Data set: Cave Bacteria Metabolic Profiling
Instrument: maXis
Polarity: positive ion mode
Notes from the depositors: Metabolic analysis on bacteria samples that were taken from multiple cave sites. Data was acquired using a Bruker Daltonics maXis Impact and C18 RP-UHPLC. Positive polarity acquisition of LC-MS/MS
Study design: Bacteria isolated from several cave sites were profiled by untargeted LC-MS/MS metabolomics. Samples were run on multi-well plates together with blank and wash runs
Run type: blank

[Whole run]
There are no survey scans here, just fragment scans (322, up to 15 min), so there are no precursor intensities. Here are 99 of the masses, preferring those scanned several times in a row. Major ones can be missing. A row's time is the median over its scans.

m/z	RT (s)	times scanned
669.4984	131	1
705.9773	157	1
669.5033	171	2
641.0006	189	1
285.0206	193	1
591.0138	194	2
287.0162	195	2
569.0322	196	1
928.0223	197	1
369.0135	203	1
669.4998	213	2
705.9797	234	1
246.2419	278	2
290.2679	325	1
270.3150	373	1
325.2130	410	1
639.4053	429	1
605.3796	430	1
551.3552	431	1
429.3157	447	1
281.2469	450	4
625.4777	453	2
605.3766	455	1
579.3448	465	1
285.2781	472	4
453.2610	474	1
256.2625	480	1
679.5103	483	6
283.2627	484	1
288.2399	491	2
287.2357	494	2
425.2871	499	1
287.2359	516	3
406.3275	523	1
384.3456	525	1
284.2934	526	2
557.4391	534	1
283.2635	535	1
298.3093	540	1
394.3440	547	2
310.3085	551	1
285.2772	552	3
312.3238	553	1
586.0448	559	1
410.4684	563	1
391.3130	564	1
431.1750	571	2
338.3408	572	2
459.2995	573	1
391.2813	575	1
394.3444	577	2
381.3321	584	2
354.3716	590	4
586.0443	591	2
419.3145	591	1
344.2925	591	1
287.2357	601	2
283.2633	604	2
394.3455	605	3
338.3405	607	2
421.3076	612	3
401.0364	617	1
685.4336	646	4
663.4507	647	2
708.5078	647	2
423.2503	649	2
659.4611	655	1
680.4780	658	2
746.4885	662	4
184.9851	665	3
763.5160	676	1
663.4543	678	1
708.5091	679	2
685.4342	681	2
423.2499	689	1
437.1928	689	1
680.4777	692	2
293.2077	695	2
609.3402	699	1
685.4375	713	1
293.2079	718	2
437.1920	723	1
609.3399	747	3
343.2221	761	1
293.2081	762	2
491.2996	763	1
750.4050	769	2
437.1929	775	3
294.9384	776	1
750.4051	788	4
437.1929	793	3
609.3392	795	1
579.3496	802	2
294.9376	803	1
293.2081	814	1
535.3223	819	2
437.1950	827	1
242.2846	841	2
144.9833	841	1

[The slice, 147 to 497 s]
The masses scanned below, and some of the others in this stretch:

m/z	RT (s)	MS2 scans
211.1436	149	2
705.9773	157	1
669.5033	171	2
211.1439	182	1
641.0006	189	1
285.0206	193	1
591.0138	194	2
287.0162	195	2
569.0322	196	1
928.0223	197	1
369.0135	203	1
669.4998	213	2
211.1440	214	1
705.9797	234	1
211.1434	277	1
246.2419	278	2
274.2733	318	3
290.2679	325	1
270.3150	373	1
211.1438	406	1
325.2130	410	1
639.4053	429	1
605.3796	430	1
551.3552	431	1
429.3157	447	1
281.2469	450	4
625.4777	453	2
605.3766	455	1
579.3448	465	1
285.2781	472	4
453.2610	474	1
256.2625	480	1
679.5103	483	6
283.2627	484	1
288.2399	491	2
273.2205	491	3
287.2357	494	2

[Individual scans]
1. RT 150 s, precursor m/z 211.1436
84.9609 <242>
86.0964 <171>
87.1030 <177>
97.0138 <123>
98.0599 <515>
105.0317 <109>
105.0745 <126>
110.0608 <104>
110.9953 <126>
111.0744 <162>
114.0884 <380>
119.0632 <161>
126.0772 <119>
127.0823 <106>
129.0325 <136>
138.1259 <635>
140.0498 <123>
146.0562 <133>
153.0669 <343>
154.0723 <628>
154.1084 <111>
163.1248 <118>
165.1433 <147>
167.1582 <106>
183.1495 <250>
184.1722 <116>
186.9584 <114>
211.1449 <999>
[M+H]+ of C11H18N2O2; a weak lead is Cyclo(proline-leucine), CC(C)CC1NC(=O)C2CCCN2C1=O or something close to it.

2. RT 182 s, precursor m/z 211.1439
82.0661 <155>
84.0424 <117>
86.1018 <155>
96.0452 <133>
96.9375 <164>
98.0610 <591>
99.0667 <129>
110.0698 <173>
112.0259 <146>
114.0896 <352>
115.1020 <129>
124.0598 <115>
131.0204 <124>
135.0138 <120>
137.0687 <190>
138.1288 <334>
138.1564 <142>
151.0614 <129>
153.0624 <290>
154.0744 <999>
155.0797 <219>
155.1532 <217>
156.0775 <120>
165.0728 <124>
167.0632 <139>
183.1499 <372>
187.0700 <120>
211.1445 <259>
[M+H]+ of C11H18N2O2; a weak lead is Cyclo(proline-leucine), CC(C)CC1NC(=O)C2CCCN2C1=O or something close to it.

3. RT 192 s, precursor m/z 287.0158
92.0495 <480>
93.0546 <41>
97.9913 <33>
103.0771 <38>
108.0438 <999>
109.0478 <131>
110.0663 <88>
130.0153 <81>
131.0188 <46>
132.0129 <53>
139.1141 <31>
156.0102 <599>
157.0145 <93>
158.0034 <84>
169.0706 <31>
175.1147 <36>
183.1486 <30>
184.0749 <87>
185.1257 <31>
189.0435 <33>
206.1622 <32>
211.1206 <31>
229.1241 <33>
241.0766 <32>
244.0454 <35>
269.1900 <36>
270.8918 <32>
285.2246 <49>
Candidate ion formulas, none certain: C10H11N2O4S2+ 0.31.

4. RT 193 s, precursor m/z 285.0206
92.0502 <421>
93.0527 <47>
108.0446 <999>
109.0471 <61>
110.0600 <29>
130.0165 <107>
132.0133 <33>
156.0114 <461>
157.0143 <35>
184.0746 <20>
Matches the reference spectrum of Sulfachloropyridazine. Formula C10H9ClN4O2S, ion [M+H]+, structure Nc1ccc(S(=O)(=O)Nc2ccc(Cl)nn2)cc1. Class: Benzene and substituted derivatives.
Peak formulas, by exact mass:
  m/z 92.0502 C6H6N+ (piece *c1ccc(N)cc1)
  m/z 108.0446 C6H6NO+ loss of C4H4ClN3OS
  m/z 110.0600 C6H8NO+ loss of C4H2ClN3OS
  m/z 130.0165 C4H5ClN3+ (piece *Nc1ccc(Cl)nn1)
  m/z 156.0114 C6H6NO2S+ (piece *S(=O)(=O)c1ccc(N)cc1)

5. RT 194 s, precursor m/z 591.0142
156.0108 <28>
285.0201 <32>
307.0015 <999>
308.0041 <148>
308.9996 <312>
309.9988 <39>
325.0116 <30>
Elutes with scan 4, and together they fit one molecule, C10H9ClN4O2S, as [M+H]+ there and [2M+Na]+ here. The ion is then C20H18Cl2N8NaO4S2+.

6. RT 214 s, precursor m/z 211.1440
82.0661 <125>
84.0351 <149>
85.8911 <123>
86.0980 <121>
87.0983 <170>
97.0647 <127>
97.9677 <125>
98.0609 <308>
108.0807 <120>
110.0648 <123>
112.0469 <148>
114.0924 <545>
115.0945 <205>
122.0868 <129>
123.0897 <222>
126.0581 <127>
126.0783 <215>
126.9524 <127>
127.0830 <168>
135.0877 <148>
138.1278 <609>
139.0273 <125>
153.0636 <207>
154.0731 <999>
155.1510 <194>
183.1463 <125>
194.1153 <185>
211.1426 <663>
Ion formula probably C11H19N2O2+.

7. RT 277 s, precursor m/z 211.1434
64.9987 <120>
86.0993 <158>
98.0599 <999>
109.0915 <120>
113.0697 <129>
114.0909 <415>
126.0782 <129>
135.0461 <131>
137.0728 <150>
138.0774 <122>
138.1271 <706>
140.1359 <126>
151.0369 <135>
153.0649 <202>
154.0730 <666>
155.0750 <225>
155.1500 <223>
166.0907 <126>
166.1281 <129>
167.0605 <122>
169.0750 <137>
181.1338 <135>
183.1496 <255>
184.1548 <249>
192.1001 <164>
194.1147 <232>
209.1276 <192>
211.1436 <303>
[M+H]+ of C11H18N2O2; a weak lead is Cyclo(proline-leucine), CC(C)CC1NC(=O)C2CCCN2C1=O or something close to it.
Peak formulas, by exact mass:
  m/z 98.0599 C5H8NO+ loss of C6H11NO
  m/z 113.0697 C5H9N2O+ loss of C6H10O
  m/z 114.0909 C6H12NO+ loss of C5H7NO
  m/z 137.0728 C7H9N2O+ loss of C4H10O
  m/z 138.1271 C9H16N+ loss of C2H3NO2
  m/z 153.0649 C7H9N2O2+ loss of C4H10
  m/z 181.1338 C10H17N2O+ loss of CH2O
  m/z 183.1496 C10H19N2O+ loss of CO
  m/z 211.1436 C11H19N2O2+ precursor

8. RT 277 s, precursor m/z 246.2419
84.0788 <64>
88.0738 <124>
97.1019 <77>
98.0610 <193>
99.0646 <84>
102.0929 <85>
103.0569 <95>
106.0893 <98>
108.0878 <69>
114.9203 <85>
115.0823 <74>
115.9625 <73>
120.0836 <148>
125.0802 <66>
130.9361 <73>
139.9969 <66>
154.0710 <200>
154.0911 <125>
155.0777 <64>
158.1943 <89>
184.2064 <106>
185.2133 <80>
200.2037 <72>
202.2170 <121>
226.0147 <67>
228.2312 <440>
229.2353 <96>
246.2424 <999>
Ion formula probably C14H32NO2+.

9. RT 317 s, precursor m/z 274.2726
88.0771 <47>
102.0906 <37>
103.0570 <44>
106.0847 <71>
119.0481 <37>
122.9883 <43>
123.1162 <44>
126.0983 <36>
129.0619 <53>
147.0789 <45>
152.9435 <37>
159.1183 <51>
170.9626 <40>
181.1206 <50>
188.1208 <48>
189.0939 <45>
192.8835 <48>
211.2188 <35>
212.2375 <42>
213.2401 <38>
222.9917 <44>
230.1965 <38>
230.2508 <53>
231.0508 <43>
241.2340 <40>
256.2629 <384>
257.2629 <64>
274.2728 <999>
Ion formula probably C16H36NO2+.

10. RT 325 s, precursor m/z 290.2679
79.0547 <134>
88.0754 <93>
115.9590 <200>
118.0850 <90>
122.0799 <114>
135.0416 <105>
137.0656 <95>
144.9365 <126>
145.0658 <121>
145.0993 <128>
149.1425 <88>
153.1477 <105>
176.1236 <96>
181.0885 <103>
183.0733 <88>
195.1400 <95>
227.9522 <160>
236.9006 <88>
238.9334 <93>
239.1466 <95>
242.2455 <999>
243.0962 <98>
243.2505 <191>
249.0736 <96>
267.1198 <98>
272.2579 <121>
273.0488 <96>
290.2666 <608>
Ion formula probably C16H36NO3+.
Peak formulas, by exact mass:
  m/z 79.0547 C6H7+
  m/z 88.0754 C4H10NO+
  m/z 118.0850 C5H12NO2+ loss of C11H24O
  m/z 122.0799 C4H12NO3+ loss of C12H24
  m/z 242.2455 C15H32NO+ loss of CH4O2
  m/z 272.2579 C16H34NO2+ loss of H2O
  m/z 290.2666 C16H36NO3+ precursor

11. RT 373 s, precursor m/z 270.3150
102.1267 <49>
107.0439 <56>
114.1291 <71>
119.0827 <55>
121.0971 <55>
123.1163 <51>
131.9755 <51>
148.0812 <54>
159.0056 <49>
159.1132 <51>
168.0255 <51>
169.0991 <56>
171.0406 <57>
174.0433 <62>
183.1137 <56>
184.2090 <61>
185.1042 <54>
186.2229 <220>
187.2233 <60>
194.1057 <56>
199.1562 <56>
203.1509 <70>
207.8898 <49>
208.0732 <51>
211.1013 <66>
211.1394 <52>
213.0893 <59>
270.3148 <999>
Ion formula probably C18H40N+.

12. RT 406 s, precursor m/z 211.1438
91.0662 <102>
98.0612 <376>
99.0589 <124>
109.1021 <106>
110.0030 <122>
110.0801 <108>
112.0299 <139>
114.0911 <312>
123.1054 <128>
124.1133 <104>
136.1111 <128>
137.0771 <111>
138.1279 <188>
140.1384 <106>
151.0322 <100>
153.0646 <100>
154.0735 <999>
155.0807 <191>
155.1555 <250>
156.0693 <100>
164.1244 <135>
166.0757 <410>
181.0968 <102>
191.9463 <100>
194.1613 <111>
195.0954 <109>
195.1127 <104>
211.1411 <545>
Mass differences fit C4H8 to 155.0807, C2H5NO2 to 136.1111. By mass alone: 155.1555 C9H19N2+, 124.1133 C8H14N+, 109.1021 C8H13+. Candidate ion formulas, none certain: C11H19N2O2+ 0.43.

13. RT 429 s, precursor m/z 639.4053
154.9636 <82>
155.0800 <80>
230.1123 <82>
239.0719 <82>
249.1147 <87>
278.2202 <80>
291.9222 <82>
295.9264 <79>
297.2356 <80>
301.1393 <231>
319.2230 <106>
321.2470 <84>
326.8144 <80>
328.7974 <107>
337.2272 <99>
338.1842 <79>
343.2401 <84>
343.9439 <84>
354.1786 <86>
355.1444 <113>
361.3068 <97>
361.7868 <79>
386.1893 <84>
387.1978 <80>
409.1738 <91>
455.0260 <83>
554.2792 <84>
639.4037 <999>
Ion formula probably C33H60NaO10+. Another ion of the same compound would help confirm this.

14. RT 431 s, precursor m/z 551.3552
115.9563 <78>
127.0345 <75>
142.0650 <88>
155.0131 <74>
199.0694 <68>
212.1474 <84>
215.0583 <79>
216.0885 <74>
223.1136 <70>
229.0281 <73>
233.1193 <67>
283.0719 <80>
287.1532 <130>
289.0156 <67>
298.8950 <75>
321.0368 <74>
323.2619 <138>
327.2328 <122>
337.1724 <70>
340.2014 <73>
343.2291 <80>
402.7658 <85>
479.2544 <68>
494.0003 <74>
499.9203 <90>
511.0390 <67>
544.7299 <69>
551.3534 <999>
Ion formula probably C29H52NaO8+. Another ion of the same compound would help confirm this.

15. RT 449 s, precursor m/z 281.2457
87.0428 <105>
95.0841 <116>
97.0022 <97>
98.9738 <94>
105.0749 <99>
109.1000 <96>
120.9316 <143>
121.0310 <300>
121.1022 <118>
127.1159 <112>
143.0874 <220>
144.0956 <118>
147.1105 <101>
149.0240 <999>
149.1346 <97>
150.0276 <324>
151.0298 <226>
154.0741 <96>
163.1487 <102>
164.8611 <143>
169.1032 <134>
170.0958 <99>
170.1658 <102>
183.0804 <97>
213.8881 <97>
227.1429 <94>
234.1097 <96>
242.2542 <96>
Ion formula probably C18H33O2+. A better scan would help confirm this. Much of the strong signal is not assigned to this ion.

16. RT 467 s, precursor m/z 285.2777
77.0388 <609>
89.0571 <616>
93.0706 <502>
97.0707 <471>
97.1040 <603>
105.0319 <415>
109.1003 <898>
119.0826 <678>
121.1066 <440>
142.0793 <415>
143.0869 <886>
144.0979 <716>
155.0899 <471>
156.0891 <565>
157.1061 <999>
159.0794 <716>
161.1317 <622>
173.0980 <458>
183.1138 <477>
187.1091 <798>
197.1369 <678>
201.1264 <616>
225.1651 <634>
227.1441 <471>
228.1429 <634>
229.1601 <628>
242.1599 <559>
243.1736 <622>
Ion formula probably C18H37O2+. A better scan would help confirm this. Much of the strong signal is not assigned to this ion.

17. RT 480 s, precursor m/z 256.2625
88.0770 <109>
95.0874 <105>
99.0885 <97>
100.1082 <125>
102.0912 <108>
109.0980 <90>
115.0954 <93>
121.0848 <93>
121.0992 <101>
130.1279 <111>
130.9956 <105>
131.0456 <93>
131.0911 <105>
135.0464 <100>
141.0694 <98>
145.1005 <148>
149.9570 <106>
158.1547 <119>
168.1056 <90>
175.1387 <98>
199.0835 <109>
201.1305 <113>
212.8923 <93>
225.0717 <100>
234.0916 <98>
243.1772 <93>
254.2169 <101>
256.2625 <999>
Ion formula probably C16H34NO+. A better scan would help confirm this.

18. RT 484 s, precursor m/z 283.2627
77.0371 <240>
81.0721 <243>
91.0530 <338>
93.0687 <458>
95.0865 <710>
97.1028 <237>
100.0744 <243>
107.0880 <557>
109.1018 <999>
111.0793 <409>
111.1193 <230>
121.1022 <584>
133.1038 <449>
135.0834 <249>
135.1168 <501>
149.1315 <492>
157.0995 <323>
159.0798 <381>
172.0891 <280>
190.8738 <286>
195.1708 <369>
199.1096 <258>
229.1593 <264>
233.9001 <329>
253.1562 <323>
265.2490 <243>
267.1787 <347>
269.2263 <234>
The ion is C18H35O2+. Much of the strong signal is not assigned to this ion.

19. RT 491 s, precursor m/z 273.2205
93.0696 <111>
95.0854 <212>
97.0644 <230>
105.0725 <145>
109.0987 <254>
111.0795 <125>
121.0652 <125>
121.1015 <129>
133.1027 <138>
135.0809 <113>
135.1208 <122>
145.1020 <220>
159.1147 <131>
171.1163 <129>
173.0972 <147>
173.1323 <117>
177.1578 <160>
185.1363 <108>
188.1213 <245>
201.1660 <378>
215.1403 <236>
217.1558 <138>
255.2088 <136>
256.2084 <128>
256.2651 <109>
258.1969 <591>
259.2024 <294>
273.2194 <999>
Ion formula probably C19H29O+.
Peak formulas, by exact mass:
  m/z 93.0696 C7H9+ loss of C12H20O
  m/z 95.0854 C7H11+ loss of C12H18O
  m/z 97.0644 C6H9O+ loss of C13H20
  m/z 111.0795 C7H11O+ loss of C12H18
  m/z 121.0652 C8H9O+ loss of C11H20
  m/z 121.1015 C9H13+ loss of C10H16O
  m/z 133.1027 C10H13+ loss of C9H16O
  m/z 135.0809 C9H11O+ loss of C10H18
  m/z 145.1020 C11H13+ loss of C8H16O
  m/z 171.1163 C13H15+ loss of C6H14O
  m/z 173.0972 C12H13O+ loss of C7H16
  m/z 173.1323 C13H17+ loss of C6H12O
  m/z 201.1660 C15H21+ loss of C4H8O
  m/z 255.2088 C19H27+ loss of H2O
  m/z 273.2194 C19H29O+ precursor

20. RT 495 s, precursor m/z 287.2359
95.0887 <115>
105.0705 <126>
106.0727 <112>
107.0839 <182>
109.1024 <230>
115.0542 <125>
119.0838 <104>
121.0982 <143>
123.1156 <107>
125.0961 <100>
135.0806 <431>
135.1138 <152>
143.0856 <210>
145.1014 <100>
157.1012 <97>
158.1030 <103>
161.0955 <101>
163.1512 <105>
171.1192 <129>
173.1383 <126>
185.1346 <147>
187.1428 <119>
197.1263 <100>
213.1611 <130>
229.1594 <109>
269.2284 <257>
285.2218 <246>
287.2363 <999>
The ion is C20H31O+.
Peak formulas, by exact mass:
  m/z 105.0705 C8H9+ loss of C12H22O
  m/z 107.0839 C8H11+ loss of C12H20O
  m/z 109.1024 C8H13+ loss of C12H18O
  m/z 115.0542 C9H7+ loss of C11H24O
  m/z 119.0838 C9H11+ loss of C11H20O
  m/z 123.1156 C9H15+ loss of C11H16O
  m/z 125.0961 C8H13O+ loss of C12H18
  m/z 135.0806 C9H11O+ loss of C11H20
  m/z 143.0856 C11H11+ loss of C9H20O
  m/z 145.1014 C11H13+ loss of C9H18O
  m/z 157.1012 C12H13+ loss of C8H18O
  m/z 161.0955 C11H13O+ loss of C9H18
  m/z 185.1346 C14H17+ loss of C6H14O
  m/z 229.1594 C16H21O+ loss of C4H10
  m/z 269.2284 C20H29+ loss of H2O
  m/z 287.2363 C20H31O+ precursor

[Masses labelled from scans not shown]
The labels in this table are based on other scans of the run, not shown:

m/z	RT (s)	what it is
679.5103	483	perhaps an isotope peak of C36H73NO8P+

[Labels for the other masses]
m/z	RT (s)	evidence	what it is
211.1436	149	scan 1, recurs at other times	tentatively Cyclo(proline-leucine) or an isomer, C11H18N2O2 [M+H]+ (perhaps background, or a peak's tail)
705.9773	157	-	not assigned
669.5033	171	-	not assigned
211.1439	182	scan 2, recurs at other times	tentatively Cyclo(proline-leucine) or an isomer, C11H18N2O2 [M+H]+ (perhaps background, or a peak's tail)
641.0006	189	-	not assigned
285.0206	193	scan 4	putatively Sulfachloropyridazine, C10H9ClN4O2S [M+H]+, often an added standard
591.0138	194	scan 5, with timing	probably [2M+Na]+ of the molecule that gives 285.0206 (putatively Sulfachloropyridazine), often an added standard
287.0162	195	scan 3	not assigned
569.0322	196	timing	probably [2M+H]+ of the molecule that gives 285.0206 (putatively Sulfachloropyridazine), often an added standard
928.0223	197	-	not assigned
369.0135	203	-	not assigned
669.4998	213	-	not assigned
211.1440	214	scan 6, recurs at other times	tentatively C11H19N2O2+ (perhaps background, or a peak's tail)
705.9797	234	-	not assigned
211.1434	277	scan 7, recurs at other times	tentatively Cyclo(proline-leucine) or an isomer, C11H18N2O2 [M+H]+ (perhaps background, or a peak's tail)
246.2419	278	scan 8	tentatively C14H32NO2+
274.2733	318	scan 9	tentatively C16H36NO2+
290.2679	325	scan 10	tentatively C16H36NO3+
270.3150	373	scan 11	tentatively C18H40N+
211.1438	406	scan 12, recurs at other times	not assigned (perhaps background, or a peak's tail)
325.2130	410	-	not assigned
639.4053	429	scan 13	tentatively C33H60NaO10+
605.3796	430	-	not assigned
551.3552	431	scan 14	tentatively C29H52NaO8+
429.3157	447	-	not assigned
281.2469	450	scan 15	tentatively C18H33O2+ (the spectrum may be mixed)
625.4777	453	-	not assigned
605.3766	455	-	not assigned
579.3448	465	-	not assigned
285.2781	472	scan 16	tentatively C18H37O2+ (the spectrum may be mixed)
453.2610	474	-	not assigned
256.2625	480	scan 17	tentatively C16H34NO+
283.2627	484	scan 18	probably C18H35O2+ (the spectrum may be mixed)
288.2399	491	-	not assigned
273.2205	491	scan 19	tentatively C19H29O+
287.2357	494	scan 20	C20H31O+

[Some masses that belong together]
- At 193 s, 3 masses probably come from one molecule, putatively Sulfachloropyridazine (C10H9ClN4O2S), often an added standard: 285.0206 [M+H]+, 569.0322 [2M+H]+ and 591.0138 [2M+Na]+.